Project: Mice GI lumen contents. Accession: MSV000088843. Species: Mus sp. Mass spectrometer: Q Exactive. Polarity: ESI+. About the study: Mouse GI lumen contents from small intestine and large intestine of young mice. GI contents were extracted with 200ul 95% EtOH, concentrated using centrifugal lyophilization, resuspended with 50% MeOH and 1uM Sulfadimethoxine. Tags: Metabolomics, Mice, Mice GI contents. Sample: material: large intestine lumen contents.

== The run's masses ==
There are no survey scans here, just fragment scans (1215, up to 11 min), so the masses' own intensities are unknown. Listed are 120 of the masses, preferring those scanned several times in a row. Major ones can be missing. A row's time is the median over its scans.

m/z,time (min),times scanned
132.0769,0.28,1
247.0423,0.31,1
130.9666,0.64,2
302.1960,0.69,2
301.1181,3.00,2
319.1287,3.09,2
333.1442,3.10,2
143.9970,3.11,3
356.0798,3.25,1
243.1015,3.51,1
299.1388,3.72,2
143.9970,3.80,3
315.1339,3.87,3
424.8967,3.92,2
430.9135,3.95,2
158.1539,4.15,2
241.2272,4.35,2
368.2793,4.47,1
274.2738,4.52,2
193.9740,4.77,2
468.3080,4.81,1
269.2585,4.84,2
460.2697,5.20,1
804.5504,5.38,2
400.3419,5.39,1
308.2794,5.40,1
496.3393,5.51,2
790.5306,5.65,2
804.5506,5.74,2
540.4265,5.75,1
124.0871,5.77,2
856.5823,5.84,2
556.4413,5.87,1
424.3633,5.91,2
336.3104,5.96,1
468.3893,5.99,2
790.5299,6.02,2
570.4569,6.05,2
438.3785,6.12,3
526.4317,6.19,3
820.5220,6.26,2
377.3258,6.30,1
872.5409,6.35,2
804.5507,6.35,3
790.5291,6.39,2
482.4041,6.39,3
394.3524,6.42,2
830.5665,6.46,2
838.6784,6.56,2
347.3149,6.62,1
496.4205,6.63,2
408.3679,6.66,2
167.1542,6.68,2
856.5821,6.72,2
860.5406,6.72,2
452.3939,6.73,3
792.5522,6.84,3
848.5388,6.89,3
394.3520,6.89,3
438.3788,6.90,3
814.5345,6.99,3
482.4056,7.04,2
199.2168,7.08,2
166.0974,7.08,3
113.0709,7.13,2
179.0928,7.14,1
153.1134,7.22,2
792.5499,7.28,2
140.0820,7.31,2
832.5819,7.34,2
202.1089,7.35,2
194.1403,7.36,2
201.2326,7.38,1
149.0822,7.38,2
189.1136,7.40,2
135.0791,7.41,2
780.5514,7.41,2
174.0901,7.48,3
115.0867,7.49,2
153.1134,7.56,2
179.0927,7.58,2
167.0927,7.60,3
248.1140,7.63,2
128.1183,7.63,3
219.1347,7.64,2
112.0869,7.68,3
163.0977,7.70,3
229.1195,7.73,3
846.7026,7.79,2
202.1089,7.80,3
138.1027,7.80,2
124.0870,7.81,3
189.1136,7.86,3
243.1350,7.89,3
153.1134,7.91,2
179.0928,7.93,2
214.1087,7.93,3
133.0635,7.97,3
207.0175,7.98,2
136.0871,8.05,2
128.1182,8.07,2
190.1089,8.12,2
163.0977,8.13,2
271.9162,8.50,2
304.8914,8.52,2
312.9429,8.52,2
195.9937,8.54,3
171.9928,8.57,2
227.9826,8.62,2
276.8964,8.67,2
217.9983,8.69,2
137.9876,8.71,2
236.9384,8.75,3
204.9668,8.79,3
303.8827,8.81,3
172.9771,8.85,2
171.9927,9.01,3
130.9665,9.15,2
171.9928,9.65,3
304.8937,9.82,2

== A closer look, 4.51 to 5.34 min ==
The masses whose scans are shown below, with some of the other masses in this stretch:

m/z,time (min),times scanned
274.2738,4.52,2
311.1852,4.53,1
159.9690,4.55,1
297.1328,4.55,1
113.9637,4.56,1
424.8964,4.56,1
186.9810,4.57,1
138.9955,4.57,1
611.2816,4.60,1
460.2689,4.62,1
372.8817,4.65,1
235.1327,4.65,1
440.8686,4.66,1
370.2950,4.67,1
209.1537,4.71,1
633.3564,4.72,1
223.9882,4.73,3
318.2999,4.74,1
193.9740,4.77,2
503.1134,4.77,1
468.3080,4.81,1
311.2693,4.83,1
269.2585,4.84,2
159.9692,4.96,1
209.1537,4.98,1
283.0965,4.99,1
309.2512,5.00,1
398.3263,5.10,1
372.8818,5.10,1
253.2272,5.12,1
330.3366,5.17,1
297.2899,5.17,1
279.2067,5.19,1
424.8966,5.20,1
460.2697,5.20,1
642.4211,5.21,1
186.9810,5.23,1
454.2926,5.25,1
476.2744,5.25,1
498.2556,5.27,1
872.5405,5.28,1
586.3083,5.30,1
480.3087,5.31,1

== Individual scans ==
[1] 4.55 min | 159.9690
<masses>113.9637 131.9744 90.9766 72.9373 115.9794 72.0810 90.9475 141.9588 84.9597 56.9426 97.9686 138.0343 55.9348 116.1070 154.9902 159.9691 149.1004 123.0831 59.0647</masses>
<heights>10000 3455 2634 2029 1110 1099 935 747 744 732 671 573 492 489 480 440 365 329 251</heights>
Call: Likely inorganic or metal-containing ion.

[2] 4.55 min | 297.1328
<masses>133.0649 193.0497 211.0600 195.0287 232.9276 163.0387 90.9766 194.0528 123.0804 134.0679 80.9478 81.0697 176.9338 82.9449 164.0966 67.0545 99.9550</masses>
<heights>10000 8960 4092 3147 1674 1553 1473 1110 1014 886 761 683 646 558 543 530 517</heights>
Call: Ranked ion formulas (unconfirmed): C15H21O6+, score 0.69. Top candidate: [M+H]+ of C15H20O6. Assuming C15H21O6+: peaks explained: 211.0600 C10H11O5+, 195.0287 C9H7O5+, 193.0497 C10H9O4+, 163.0387 C9H7O3+, 133.0649 C9H9O+, 123.0804 C8H11O+, 81.0697 C6H9+, 67.0545 C5H7+.

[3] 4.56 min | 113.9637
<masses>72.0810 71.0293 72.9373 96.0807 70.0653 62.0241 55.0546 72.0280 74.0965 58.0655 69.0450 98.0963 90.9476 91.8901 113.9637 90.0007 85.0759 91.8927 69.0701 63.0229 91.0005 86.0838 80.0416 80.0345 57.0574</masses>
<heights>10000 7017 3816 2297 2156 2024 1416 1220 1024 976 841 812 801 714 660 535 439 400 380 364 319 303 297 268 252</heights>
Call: No confident match or formula.

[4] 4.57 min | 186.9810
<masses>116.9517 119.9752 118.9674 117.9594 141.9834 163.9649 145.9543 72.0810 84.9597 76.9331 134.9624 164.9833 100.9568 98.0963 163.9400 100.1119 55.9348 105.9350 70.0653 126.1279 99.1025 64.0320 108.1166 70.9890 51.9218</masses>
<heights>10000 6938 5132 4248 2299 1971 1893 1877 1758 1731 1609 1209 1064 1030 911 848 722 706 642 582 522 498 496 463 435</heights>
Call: Likely inorganic or metal-containing ion.

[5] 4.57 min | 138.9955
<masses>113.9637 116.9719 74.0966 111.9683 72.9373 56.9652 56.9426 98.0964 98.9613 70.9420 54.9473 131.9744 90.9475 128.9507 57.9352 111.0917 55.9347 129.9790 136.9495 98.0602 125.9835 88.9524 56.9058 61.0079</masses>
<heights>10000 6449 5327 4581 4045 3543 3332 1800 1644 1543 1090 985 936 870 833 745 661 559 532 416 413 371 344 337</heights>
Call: Likely inorganic or metal-containing ion.

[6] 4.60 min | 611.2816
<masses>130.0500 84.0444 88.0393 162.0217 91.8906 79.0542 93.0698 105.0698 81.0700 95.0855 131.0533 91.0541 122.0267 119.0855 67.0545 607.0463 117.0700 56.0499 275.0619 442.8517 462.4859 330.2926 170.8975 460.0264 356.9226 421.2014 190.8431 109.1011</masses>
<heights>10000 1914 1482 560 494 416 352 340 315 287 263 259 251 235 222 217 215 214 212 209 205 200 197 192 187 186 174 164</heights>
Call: Fragments with one fitting formula: 130.0500 C5H8NO3+, 88.0393 C3H6NO2+, 84.0444 C4H6NO+. Possible markers: 84.0444 (glutamate or glutamine fragment). Ranked ion formulas (unconfirmed): C29H43N2O12+, score 0.09.

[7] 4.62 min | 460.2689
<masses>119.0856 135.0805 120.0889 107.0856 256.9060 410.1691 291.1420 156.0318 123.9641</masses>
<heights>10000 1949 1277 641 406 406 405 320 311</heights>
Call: Best ion formula, uncertain: C27H34N5O2+. A better scan would help confirm this.
Annotated peaks:
107.0856 = C8H11+
119.0856 = C9H11+
135.0805 = C9H11O+

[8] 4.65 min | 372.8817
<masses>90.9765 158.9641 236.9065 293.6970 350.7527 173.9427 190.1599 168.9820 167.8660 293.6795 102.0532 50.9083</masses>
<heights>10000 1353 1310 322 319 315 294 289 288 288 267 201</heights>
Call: Likely inorganic or metal-containing ion.

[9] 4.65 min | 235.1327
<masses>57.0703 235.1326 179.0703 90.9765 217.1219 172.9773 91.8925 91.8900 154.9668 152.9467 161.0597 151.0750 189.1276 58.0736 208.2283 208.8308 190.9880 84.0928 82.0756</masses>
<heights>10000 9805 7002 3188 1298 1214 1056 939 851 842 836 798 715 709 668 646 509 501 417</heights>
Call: C14H19O3+; most likely C14H18O3 as [M+H]+. No structure assigned.
Chance of each structure for C14H18O3 [M+H]+:
7-tert-butyl-5,8-dihydroxy-3,4-dihydro-2H-naphthalen-1-one, CC(C)(C)c1cc(O)c2c(c1O)C(=O)CCC2, p=9%
1-(3-acetyl-5-tert-butyl-2-hydroxyphenyl)ethanone, CC(=O)c1cc(C(C)(C)C)cc(C(C)=O)c1O, p=4%
CC(C)(C)c1cc(C(=O)O)c(O)c2c1CCC2, p=4%
none of these, p=83%
Annotated peaks:
57.0703 = C4H9+ loss of C10H10O3
151.0750 = C9H11O2+ loss of C5H8O
161.0597 = C10H9O2+ loss of C4H10O
179.0703 = C10H11O3+ loss of C4H8
189.1276 = C13H17O+ loss of CH2O2
217.1219 = C14H17O2+ loss of H2O
235.1326 = precursor

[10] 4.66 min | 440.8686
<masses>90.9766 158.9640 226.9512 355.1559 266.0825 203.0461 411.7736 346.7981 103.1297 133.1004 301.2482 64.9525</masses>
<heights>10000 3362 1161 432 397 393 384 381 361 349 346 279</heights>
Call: Likely inorganic or metal-containing ion.

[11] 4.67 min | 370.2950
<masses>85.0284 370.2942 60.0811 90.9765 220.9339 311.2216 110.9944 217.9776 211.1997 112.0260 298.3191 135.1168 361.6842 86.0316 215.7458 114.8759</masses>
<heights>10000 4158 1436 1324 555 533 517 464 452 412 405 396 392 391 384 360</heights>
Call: Level 3: CAR 14:1 | C21H39NO4 | [M+H]+.
Annotated peaks:
60.0811 = C3H10N+
85.0284 = C4H5O2+
311.2216 = C18H31O4+ loss of C3H9N
370.2942 = precursor

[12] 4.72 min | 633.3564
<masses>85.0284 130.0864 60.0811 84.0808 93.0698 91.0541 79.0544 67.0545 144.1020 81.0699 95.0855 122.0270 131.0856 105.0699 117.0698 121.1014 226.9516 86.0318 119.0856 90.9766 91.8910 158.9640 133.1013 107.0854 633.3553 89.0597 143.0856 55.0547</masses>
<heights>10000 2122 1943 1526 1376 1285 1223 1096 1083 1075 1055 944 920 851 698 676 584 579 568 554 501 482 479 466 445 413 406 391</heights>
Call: Ranked ion formulas (unconfirmed): C34H53N2O7S+, score 0.59. Assuming C34H53N2O7S+: fragment formulas: 144.1020 C7H14NO2+, 143.0856 C11H11+, 133.1013 C10H13+, 131.0856 C10H11+, 130.0864 C6H12NO2+, 122.0270 C3H8NO2S+, 121.1014 C9H13+, 119.0856 C9H11+, 117.0698 C9H9+, 107.0854 C8H11+, 105.0699 C8H9+, 95.0855 C7H11+, 93.0698 C7H9+, 91.0541 C7H7+, 85.0284 C4H5O2+, 84.0808 C5H10N+, 81.0699 C6H9+, 79.0544 C6H7+, 67.0545 C5H7+, 60.0811 C3H10N+.

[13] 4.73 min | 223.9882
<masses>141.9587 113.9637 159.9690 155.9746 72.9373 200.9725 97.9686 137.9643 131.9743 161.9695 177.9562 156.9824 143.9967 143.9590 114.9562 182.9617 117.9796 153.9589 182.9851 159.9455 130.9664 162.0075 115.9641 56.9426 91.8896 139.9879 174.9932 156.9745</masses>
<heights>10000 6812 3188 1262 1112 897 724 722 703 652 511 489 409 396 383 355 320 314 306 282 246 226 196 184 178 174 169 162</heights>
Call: Likely inorganic or metal-containing ion.

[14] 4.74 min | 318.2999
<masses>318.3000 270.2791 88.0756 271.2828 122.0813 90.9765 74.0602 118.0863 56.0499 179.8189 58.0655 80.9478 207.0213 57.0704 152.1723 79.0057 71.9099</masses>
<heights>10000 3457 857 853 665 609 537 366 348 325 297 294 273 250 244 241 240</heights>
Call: Tentatively N,N-bis(2-hydroxyethyl)tetradecan-1-amine oxide, CCCCCCCCCCCCCC[N+]([O-])(CCO)CCO or a related isomer (C18H39NO3, [M+H]+). Likely class: Organonitrogen compounds.
Annotated peaks:
56.0499 = C3H6N+
57.0704 = C4H9+
58.0655 = C3H8N+
74.0602 = C3H8NO+
88.0756 = C4H10NO+
118.0863 = C5H12NO2+
122.0813 = C4H12NO3+ loss of C14H28
270.2791 = C17H36NO+ loss of CH4O2
318.3000 = precursor

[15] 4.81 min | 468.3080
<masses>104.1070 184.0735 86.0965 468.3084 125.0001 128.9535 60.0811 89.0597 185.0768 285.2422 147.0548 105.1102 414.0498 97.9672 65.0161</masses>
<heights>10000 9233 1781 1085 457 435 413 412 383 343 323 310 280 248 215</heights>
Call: Level 3: LPC 14:0 | C22H46NO7P | [M+H]+. Branching and the place of the chain on the backbone are not determined.
Annotated peaks:
60.0811 = C3H10N+
86.0965 = C5H12N+
89.0597 = C4H9O2+
104.1070 = C5H14NO+
125.0001 = C2H6O4P+
184.0735 = C5H15NO4P+
468.3084 = precursor

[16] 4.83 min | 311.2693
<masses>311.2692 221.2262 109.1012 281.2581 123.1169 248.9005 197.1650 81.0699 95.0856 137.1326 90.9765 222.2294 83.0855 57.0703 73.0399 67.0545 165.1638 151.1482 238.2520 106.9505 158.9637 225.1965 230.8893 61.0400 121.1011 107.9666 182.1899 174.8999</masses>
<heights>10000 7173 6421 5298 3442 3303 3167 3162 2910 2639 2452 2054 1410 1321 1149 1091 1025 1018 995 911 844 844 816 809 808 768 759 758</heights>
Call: Composition C18H35N2O2+; not identified further.
Annotated peaks:
57.0703 = C4H9+
67.0545 = C5H7+
73.0399 = C2H5N2O+
81.0699 = C6H9+
83.0855 = C6H11+
95.0856 = C7H11+
109.1012 = C8H13+
121.1011 = C9H13+ loss of C9H22N2O2
123.1169 = C9H15+ loss of C9H20N2O2
137.1326 = C10H17+ loss of C8H18N2O2
151.1482 = C11H19+ loss of C7H16N2O2
165.1638 = C12H21+ loss of C6H14N2O2
182.1899 = C12H24N+ loss of C6H11NO2
197.1650 = C11H21N2O+ loss of C7H14O
221.2262 = C16H29+ loss of C2H6N2O2
225.1965 = C13H25N2O+ loss of C5H10O
238.2520 = C16H32N+ loss of C2H3NO2
281.2581 = C17H33N2O+ loss of CH2O
311.2692 = precursor

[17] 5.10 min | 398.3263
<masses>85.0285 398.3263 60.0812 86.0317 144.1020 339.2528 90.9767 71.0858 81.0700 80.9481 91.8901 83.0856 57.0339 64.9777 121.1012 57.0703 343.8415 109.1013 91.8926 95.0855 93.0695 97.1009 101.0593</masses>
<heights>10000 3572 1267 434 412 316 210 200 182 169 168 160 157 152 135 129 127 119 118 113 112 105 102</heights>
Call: Fragments are those of a acylcarnitine. Mass fits CAR 16:1, C23H43NO4, as [M+H]+.
Annotated peaks:
60.0812 = C3H10N+
85.0285 = C4H5O2+
144.1020 = C7H14NO2+
398.3263 = precursor

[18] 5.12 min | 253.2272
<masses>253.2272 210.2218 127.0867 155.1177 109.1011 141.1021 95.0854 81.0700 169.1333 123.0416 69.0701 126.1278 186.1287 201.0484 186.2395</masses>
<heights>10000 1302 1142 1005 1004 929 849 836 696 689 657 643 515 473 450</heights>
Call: Composition C15H29N2O+; not identified further.
Annotated peaks:
69.0701 = C5H9+ loss of C10H20N2O
81.0700 = C6H9+ loss of C9H20N2O
95.0854 = C7H11+ loss of C8H18N2O
109.1011 = C8H13+ loss of C7H16N2O
126.1278 = C8H16N+ loss of C7H13NO
127.0867 = C6H11N2O+ loss of C9H18
141.1021 = C7H13N2O+ loss of C8H16
155.1177 = C8H15N2O+ loss of C7H14
169.1333 = C9H17N2O+ loss of C6H12
210.2218 = C14H28N+ loss of HNCO
253.2272 = precursor

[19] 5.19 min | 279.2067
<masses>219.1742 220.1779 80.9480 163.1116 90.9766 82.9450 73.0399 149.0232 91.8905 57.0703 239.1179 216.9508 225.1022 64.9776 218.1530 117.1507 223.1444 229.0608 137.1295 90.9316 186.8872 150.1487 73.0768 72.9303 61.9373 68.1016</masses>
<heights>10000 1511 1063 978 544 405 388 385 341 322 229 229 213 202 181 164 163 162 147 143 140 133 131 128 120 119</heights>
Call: C16H27N2O2+; most likely C16H26N2O2 as [M+H]+. No structure assigned. Likely class: Benzene and substituted derivatives.
Annotated peaks:
163.1116 = C11H15O+ loss of C5H12N2O
219.1742 = C15H23O+ loss of CH4N2O

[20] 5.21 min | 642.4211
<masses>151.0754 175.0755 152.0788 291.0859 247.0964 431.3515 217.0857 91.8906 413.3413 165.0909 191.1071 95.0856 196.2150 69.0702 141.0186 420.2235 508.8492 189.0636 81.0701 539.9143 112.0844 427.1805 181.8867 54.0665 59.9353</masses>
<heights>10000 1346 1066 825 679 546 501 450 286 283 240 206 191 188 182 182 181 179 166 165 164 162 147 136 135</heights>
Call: C34H60NO10+; most likely C34H56O10 as [M+NH4]+. No structure assigned. Likely class: Prenol lipids.
Annotated peaks:
151.0754 = C9H11O2+
175.0755 = C11H11O2+
217.0857 = C13H13O3+
247.0964 = C14H15O4+
291.0859 = C15H15O6+
431.3515 = C28H47O3+

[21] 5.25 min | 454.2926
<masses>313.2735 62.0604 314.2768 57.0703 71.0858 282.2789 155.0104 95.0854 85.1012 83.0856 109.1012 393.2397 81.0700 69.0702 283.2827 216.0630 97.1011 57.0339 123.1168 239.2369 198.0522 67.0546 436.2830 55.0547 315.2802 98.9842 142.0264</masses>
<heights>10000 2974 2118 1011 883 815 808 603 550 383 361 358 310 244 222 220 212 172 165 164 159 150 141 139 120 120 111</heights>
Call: Lipid: LPE 16:0 (C21H44NO7P, [M+H]+).
Annotated peaks:
57.0703 = C4H9+
62.0604 = C2H8NO+
71.0858 = C5H11+
85.1012 = C6H13+
95.0854 = C7H11+
155.0104 = C3H8O5P+
282.2789 = C18H36NO+ loss of C3H9O6P
313.2735 = C19H37O3+ loss of C2H8NO4P

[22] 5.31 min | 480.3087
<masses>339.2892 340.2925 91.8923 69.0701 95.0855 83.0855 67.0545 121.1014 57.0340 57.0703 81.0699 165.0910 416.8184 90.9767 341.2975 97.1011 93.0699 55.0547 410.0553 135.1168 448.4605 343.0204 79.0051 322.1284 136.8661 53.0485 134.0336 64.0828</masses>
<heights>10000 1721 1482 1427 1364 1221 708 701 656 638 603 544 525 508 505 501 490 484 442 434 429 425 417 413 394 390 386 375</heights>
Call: [M+H]+ of LPE 18:1, C23H46NO7P (rule-based lipid annotation). Double-bond position and branching are not determined.
Annotated peaks:
55.0547 = C4H7+
57.0340 = C3H5O+
57.0703 = C4H9+
67.0545 = C5H7+
69.0701 = C5H9+
81.0699 = C6H9+
83.0855 = C6H11+
93.0699 = C7H9+
95.0855 = C7H11+
97.1011 = C7H13+
121.1014 = C9H13+
135.1168 = C10H15+
165.0910 = C10H13O2+
339.2892 = C21H39O3+ loss of C2H8NO4P

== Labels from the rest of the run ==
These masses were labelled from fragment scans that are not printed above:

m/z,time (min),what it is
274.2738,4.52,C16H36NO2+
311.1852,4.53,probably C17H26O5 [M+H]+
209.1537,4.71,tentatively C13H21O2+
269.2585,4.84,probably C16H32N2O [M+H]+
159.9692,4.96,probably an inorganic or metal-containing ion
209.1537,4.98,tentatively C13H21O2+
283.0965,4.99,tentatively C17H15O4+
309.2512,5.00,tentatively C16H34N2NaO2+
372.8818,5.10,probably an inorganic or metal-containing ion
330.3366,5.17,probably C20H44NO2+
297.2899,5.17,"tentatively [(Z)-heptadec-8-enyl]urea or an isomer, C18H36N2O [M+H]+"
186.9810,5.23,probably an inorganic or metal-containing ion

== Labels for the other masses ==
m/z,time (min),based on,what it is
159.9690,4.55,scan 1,probably an inorganic or metal-containing ion
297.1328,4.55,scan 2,unlabelled
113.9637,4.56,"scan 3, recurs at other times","unlabelled (perhaps background, or a peak's tail)"
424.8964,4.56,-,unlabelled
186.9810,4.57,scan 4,probably an inorganic or metal-containing ion
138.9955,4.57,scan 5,probably an inorganic or metal-containing ion
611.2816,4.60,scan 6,unlabelled
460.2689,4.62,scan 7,tentatively C27H34N5O2+
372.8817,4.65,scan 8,probably an inorganic or metal-containing ion
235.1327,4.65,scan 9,probably C14H18O3 [M+H]+
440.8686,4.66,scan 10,probably an inorganic or metal-containing ion
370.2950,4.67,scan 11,"CAR 14:1, C21H39NO4 [M+H]+"
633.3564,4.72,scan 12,unlabelled
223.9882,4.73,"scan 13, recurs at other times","probably an inorganic or metal-containing ion (perhaps background, or a peak's tail)"
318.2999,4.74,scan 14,"tentatively N,N-bis(2-hydroxyethyl)tetradecan-1-amine oxide or an isomer, C18H39NO3 [M+H]+, usually a lab contaminant"
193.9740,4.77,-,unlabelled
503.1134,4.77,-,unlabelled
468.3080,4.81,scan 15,"LPC 14:0, C22H46NO7P [M+H]+"
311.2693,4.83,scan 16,C18H35N2O2+
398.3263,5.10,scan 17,"CAR 16:1, C23H43NO4 [M+H]+"
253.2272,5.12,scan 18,C15H29N2O+
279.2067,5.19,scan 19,probably C16H26N2O2 [M+H]+
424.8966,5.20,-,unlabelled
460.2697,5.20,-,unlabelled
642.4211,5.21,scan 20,probably C34H56O10 [M+NH4]+
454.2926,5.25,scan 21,"LPE 16:0, C21H44NO7P [M+H]+"
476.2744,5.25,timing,probably [M+Na]+ of the molecule that gives 454.2926 (LPE 16:0)
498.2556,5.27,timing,probably [M+2Na-H]+ of the molecule that gives 454.2926 (LPE 16:0)
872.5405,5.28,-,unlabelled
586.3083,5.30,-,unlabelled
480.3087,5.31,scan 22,"LPE 18:1, C23H46NO7P [M+H]+"

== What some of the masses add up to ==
- At 5.25 min, 3 masses probably come from one molecule, LPE 16:0 (C21H44NO7P): 454.2926 [M+H]+, 476.2744 [M+Na]+ and 498.2556 [M+2Na-H]+.